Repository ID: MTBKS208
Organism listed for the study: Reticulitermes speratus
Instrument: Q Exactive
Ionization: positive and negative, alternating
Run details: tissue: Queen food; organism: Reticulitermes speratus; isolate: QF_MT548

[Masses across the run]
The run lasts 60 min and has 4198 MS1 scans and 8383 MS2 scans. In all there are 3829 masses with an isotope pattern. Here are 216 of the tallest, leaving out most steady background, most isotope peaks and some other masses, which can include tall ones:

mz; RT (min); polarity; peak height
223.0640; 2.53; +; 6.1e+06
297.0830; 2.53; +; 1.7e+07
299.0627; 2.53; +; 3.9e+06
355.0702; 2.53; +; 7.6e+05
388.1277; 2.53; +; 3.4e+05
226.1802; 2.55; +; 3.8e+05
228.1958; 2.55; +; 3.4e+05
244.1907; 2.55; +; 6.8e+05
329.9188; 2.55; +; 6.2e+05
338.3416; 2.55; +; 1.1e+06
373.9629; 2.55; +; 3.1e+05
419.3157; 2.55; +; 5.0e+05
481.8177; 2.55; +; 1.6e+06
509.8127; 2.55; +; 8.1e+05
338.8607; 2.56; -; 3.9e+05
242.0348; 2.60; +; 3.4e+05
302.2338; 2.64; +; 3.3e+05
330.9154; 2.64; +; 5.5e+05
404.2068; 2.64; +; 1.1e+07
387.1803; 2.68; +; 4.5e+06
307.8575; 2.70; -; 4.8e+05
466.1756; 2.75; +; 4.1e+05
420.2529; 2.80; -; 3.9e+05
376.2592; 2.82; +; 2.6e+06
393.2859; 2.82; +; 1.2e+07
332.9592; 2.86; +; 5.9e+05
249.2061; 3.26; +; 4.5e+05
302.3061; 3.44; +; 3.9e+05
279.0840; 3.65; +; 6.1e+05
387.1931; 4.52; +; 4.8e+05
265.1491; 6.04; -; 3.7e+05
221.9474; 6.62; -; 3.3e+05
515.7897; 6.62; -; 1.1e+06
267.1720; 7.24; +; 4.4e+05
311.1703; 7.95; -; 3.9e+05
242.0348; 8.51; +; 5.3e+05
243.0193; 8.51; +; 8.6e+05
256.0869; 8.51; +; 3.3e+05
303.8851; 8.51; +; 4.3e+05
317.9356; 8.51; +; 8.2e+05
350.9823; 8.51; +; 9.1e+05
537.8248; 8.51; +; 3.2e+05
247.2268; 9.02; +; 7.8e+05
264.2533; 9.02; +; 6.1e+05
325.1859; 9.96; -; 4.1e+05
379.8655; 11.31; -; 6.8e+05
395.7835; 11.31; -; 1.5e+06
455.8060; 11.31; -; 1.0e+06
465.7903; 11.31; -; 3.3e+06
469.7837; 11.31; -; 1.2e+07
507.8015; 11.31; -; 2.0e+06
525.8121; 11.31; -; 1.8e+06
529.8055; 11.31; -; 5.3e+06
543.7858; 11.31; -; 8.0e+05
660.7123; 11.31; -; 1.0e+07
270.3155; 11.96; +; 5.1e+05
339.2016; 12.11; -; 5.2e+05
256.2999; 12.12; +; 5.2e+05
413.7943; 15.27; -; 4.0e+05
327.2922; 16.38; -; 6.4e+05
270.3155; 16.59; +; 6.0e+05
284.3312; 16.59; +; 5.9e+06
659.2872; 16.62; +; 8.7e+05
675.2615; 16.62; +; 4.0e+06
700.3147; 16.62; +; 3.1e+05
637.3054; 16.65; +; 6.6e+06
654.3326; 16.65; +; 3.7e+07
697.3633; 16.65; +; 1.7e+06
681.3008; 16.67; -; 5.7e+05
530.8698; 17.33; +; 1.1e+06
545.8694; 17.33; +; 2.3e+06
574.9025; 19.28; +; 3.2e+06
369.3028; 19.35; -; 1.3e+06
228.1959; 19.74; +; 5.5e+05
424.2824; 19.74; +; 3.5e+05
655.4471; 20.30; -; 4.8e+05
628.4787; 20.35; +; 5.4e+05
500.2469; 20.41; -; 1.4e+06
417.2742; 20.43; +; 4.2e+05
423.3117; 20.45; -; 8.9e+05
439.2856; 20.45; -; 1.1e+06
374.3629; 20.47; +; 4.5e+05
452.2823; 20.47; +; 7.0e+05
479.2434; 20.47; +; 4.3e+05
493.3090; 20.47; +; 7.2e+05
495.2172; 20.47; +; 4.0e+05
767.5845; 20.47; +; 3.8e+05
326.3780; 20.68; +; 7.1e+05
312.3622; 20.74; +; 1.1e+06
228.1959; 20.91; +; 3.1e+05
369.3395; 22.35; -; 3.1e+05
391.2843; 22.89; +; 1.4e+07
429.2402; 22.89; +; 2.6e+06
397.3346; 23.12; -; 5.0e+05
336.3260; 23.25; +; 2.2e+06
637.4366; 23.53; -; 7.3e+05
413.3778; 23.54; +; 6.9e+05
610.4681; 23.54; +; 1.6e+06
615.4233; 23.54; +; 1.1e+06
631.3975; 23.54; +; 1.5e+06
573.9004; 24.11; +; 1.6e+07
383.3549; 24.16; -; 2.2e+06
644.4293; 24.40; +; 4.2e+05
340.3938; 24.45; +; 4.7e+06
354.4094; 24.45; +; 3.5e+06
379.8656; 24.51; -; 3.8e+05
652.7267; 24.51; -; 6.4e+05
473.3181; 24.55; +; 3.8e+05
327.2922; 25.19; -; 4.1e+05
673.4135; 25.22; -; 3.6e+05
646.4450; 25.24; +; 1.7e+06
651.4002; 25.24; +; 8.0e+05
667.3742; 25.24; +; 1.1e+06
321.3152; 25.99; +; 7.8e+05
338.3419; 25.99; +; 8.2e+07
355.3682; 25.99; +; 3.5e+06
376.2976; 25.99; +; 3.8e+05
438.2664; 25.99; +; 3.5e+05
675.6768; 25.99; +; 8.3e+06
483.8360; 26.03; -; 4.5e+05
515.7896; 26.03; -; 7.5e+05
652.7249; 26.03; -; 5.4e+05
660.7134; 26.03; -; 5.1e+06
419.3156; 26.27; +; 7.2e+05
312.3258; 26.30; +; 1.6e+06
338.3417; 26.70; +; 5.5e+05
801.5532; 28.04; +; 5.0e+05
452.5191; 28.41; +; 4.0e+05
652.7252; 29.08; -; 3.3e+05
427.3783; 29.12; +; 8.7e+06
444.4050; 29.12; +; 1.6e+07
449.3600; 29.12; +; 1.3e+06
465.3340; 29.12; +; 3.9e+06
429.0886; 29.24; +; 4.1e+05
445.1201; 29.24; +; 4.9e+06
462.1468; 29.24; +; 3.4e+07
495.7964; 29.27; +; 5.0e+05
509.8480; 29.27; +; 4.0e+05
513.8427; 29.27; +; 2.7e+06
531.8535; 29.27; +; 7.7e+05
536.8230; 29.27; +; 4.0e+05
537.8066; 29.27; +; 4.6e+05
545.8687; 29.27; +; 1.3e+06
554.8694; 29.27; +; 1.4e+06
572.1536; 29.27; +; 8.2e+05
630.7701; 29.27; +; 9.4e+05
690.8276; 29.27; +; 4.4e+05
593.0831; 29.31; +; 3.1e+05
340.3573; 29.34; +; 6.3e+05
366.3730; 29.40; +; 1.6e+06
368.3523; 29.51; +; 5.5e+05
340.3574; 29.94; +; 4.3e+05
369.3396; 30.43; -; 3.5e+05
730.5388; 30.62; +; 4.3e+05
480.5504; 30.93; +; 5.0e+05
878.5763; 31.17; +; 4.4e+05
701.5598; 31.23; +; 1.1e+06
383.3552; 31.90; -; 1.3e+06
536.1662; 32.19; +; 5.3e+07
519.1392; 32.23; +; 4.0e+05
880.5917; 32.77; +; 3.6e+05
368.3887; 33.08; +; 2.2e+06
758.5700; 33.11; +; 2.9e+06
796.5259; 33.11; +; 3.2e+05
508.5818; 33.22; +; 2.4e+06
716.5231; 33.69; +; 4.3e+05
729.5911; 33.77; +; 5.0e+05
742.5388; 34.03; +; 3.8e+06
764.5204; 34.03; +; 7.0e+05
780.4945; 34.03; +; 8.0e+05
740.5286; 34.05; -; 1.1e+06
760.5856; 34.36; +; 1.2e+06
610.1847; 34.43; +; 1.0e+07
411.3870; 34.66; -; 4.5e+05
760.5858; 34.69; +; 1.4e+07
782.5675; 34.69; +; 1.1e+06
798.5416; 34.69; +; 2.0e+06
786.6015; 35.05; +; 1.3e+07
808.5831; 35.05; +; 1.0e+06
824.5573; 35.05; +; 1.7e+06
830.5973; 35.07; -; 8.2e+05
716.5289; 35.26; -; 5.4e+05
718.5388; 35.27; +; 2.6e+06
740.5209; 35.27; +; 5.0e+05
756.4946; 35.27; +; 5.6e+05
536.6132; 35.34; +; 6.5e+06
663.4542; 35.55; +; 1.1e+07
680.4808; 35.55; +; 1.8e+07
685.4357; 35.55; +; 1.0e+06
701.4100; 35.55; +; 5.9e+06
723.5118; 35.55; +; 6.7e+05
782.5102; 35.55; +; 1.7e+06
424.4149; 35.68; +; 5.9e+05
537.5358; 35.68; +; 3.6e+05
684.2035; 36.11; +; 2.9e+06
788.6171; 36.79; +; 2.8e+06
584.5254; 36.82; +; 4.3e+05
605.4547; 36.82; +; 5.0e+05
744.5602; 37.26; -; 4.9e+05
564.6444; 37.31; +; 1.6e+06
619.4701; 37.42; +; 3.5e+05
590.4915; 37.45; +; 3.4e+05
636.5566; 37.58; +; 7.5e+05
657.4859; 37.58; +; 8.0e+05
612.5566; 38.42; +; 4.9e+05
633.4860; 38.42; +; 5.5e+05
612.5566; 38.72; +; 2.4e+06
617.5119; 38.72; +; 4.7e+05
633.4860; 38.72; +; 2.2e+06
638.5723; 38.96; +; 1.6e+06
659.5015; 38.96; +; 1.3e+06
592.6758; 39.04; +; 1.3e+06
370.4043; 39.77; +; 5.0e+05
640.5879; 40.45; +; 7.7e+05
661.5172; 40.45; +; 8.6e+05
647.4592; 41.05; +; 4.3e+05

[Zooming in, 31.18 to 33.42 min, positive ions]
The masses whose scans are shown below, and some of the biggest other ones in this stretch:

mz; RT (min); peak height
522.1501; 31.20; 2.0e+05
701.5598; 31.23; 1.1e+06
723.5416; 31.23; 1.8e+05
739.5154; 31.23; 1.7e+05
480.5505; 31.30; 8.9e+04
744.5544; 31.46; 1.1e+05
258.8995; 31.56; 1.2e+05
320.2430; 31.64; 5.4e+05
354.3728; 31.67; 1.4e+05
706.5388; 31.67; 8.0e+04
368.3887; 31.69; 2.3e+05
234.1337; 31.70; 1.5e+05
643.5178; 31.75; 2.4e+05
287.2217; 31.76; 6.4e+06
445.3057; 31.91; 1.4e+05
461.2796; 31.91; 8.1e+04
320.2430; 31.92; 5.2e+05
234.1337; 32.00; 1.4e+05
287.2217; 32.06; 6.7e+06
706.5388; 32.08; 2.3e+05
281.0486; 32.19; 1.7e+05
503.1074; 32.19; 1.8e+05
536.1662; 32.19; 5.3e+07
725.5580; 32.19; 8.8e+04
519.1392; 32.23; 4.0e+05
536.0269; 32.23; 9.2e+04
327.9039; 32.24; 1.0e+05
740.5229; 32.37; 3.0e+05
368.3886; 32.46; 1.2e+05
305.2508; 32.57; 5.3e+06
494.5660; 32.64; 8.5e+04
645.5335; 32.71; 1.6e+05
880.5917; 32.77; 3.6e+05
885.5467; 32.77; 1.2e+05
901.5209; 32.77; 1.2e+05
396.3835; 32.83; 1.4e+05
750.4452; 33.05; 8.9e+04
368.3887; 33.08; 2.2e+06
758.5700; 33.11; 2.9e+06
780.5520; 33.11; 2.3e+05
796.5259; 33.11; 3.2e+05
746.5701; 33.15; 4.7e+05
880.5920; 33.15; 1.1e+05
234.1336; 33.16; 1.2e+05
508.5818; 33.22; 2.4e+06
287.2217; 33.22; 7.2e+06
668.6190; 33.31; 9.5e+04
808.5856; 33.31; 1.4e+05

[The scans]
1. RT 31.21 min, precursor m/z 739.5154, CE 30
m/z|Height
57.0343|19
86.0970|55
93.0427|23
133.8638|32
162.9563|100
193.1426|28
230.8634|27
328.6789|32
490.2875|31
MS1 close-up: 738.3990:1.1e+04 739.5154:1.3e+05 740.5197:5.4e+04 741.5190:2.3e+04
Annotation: Lipid SM 34:2;O2 (C39H77N2O6P, [M+K]+); chains and positions are not fixed. This ion alone may not settle the call. Confidence 0.91.

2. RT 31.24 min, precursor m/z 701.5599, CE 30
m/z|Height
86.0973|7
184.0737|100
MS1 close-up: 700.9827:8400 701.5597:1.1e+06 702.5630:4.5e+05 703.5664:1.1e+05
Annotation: Appears at about the same time as scan 1, and the two masses fit one molecule, C39H77N2O6P, as [M+K]+ there and [M+H]+ here. Level 3: SM 34:2;O2 | C39H77N2O6P | [M+H]+.

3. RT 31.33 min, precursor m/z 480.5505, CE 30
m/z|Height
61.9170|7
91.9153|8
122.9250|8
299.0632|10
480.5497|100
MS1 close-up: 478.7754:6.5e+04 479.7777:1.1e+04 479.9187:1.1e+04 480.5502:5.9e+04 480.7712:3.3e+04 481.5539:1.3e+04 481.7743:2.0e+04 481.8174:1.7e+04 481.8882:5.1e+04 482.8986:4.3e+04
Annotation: Likely inorganic or metal-containing ion. Confidence 0.65.

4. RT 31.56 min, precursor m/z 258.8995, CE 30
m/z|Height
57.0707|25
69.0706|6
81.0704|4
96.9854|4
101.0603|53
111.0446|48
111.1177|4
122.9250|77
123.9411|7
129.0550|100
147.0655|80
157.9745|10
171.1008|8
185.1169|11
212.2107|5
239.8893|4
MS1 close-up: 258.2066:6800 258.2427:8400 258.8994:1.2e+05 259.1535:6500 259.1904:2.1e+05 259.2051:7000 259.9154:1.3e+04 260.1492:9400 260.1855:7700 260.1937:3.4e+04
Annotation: Not annotated. The spectrum may be mixed.

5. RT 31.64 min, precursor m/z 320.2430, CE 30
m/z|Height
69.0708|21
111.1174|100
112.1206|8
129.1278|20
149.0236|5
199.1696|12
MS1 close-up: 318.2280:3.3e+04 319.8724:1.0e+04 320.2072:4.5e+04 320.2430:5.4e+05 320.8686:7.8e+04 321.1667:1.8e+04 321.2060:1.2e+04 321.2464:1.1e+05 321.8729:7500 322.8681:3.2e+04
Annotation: Likely formula C16H30O5 ([M+NH4]+, ion C16H34NO5+). Confidence 0.95.

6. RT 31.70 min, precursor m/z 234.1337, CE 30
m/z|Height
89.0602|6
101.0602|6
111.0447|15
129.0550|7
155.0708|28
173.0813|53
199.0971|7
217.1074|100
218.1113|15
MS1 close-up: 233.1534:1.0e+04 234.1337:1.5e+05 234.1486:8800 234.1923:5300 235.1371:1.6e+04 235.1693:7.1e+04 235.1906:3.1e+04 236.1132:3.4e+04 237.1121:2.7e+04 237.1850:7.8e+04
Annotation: Ion formula C10H20NO5+; adduct and structure open. Confidence 1.00.

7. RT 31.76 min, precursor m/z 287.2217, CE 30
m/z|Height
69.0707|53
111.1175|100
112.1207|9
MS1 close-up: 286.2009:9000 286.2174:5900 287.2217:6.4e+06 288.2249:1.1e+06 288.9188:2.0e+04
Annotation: [M+H]+ of 2,2,4-Trimethyl-1,3-pentadienol diisobutyrate (C16H30O4); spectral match. C(OC(=O)C(C)C)(C(C)C)C(C)(C)COC(=O)C(C)C. Compound class: Organic acids and derivatives / Carboxylic acids and derivatives.

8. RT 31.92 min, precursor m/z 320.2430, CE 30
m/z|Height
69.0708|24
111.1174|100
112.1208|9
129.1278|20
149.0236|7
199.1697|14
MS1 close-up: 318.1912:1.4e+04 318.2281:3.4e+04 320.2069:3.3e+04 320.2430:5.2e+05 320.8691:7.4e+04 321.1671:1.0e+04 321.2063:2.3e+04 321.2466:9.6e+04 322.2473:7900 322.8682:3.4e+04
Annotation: Likely formula C16H30O5 ([M+NH4]+, ion C16H34NO5+). Confidence 0.96.

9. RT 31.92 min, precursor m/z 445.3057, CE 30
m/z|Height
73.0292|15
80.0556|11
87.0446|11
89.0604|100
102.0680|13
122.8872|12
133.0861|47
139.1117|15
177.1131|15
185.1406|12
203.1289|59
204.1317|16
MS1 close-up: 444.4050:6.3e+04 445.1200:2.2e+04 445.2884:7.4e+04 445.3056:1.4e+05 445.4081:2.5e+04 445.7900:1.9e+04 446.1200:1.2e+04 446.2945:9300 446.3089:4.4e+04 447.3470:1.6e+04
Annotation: Ranked ion formulas (unconfirmed): C22H47NaO5P+, score 0.35.

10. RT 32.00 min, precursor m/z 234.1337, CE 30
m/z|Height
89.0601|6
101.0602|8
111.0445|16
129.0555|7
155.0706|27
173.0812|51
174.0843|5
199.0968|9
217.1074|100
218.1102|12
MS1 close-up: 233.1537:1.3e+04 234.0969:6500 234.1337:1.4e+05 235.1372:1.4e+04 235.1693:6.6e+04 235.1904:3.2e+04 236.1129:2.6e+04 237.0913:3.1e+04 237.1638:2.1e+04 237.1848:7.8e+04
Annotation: Ion formula C10H20NO5+; adduct and structure open. Confidence 1.00.

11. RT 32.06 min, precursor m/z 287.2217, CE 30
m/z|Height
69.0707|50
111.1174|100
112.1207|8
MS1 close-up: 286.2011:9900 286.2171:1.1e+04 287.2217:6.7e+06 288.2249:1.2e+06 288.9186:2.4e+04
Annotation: Level 2: 2,2,4-Trimethyl-1,3-pentadienol diisobutyrate | C16H30O4 | [M+H]+ | CC(C)C(=O)OCC(C)(C)C(OC(=O)C(C)C)C(C)C. (Organic acids and derivatives > Carboxylic acids and derivatives)

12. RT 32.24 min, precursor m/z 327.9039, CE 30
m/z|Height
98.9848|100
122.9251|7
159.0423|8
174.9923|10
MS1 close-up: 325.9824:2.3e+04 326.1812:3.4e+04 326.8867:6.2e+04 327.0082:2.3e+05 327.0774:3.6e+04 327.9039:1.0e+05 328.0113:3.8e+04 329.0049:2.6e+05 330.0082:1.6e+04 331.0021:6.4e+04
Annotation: Likely inorganic or metal-containing ion. Confidence 0.80.

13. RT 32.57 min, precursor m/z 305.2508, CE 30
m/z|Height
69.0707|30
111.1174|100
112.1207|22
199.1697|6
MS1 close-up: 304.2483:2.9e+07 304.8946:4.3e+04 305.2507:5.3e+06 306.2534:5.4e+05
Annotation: Best ion formula, uncertain: C16H34NO4+. The selected precursor is its M+1 isotope peak. Confidence 0.58.

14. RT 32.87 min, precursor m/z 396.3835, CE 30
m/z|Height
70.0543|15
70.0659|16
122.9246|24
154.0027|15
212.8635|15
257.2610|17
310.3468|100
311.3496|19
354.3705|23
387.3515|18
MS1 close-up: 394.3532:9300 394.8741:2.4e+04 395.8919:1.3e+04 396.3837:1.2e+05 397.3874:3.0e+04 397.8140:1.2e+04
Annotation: Best ion formula, uncertain: C25H50NO2+.

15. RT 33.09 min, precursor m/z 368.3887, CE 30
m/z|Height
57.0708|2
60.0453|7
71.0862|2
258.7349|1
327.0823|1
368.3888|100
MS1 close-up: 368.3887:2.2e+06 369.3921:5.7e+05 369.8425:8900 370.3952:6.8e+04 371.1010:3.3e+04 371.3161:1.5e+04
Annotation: Tentatively N-docosylacetamide, CCCCCCCCCCCCCCCCCCCCCCNC(C)=O or a related isomer (C24H49NO, [M+H]+). Confidence 0.54. Likely class: Carboxylic acids and derivatives.

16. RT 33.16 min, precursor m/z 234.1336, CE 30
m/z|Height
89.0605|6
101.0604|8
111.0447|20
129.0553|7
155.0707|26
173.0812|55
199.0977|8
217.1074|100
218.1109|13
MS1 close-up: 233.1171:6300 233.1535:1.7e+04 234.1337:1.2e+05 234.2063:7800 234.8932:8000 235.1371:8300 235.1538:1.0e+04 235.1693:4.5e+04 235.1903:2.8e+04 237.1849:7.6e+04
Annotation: Ion formula C10H20NO5+; adduct and structure open. Confidence 1.00.

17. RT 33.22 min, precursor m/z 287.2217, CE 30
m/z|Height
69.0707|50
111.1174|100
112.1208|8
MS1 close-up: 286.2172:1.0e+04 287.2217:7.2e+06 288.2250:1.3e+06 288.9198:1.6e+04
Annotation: 2,2,4-Trimethyl-1,3-pentadienol diisobutyrate, C16H30O4, [M+H]+, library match (level 2). SMILES CC(C)C(=O)OCC(C)(C)C(OC(=O)C(C)C)C(C)C. Class: Organic acids and derivatives / Carboxylic acids and derivatives.

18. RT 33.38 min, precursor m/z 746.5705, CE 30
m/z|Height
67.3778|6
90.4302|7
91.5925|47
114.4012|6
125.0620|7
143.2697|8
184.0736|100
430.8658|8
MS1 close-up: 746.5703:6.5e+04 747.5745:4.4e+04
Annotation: Likely formula C41H80NO8P ([M+H]+, ion C41H81NO8P+). Confidence 0.83. Likely class: Glycerophospholipids.

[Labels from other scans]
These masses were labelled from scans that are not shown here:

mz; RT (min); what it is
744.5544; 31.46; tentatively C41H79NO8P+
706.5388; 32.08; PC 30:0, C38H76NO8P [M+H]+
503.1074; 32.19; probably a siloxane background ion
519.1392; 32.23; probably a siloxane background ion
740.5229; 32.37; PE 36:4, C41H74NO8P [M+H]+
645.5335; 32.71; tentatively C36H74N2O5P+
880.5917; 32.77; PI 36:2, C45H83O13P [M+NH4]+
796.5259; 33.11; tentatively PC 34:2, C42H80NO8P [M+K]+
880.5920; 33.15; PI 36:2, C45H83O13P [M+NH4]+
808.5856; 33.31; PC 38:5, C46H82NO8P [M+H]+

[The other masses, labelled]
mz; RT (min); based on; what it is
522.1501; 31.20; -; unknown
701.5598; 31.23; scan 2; SM 34:2;O2, C39H77N2O6P [M+H]+
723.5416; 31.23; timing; probably [M+Na]+ of the molecule that gives 701.5598 (SM 34:2;O2)
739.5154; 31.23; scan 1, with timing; probably [M+K]+ of the molecule that gives 701.5598 (SM 34:2;O2)
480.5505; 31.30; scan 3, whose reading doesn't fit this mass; unknown
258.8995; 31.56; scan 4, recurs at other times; unknown (perhaps background, or a peak's tail)
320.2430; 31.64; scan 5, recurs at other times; probably C16H30O5 [M+NH4]+ (perhaps background, or a peak's tail)
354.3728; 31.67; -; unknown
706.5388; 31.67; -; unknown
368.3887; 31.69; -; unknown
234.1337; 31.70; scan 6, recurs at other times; C10H20NO5+ (perhaps background, or a peak's tail)
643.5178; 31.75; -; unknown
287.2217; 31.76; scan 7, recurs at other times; putatively 2,2,4-Trimethyl-1,3-pentadienol diisobutyrate, C16H30O4 [M+H]+, usually a lab contaminant (perhaps background, or a peak's tail)
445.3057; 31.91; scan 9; unknown
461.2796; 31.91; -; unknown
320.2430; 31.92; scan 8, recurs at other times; probably C16H30O5 [M+NH4]+ (perhaps background, or a peak's tail)
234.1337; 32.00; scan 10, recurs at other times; C10H20NO5+ (perhaps background, or a peak's tail)
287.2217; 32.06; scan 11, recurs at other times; putatively 2,2,4-Trimethyl-1,3-pentadienol diisobutyrate, C16H30O4 [M+H]+, usually a lab contaminant (perhaps background, or a peak's tail)
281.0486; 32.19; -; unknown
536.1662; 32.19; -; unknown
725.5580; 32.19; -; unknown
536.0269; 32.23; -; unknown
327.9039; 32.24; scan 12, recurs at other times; probably an inorganic or metal-containing ion (perhaps background, or a peak's tail)
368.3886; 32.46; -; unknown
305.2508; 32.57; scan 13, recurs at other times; perhaps an isotope peak of C16H34NO4+ (perhaps background, or a peak's tail)
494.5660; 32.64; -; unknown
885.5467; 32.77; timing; probably [M+Na]+ of the molecule that gives 880.5917 (PI 36:2)
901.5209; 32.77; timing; probably [M+K]+ of the molecule that gives 880.5917 (PI 36:2)
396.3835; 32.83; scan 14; tentatively C25H50NO2+
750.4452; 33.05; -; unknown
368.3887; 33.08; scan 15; tentatively N-docosylacetamide or an isomer, C24H49NO [M+H]+
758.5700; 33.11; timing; probably [M+H]+ of the molecule that gives 796.5259 (tentatively PC 34:2)
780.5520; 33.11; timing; probably [M+Na]+ of the molecule that gives 796.5259 (tentatively PC 34:2)
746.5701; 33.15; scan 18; probably C41H80NO8P [M+H]+
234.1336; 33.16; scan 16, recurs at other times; C10H20NO5+ (perhaps background, or a peak's tail)
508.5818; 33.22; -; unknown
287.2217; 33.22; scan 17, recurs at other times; putatively 2,2,4-Trimethyl-1,3-pentadienol diisobutyrate, C16H30O4 [M+H]+, usually a lab contaminant (perhaps background, or a peak's tail)
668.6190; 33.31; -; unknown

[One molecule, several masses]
- At 31.23 min, 3 masses probably come from one molecule, SM 34:2;O2 (C39H77N2O6P): 701.5598 [M+H]+, 723.5416 [M+Na]+ and 739.5154 [M+K]+.
- At 32.77 min, 3 masses probably come from one molecule, PI 36:2 (C45H83O13P): 880.5917 [M+NH4]+, 885.5467 [M+Na]+ and 901.5209 [M+K]+.
- At 33.11 min, 3 masses probably come from one molecule, tentatively PC 34:2 (C42H80NO8P): 796.5259 [M+K]+, 758.5700 [M+H]+ and 780.5520 [M+Na]+.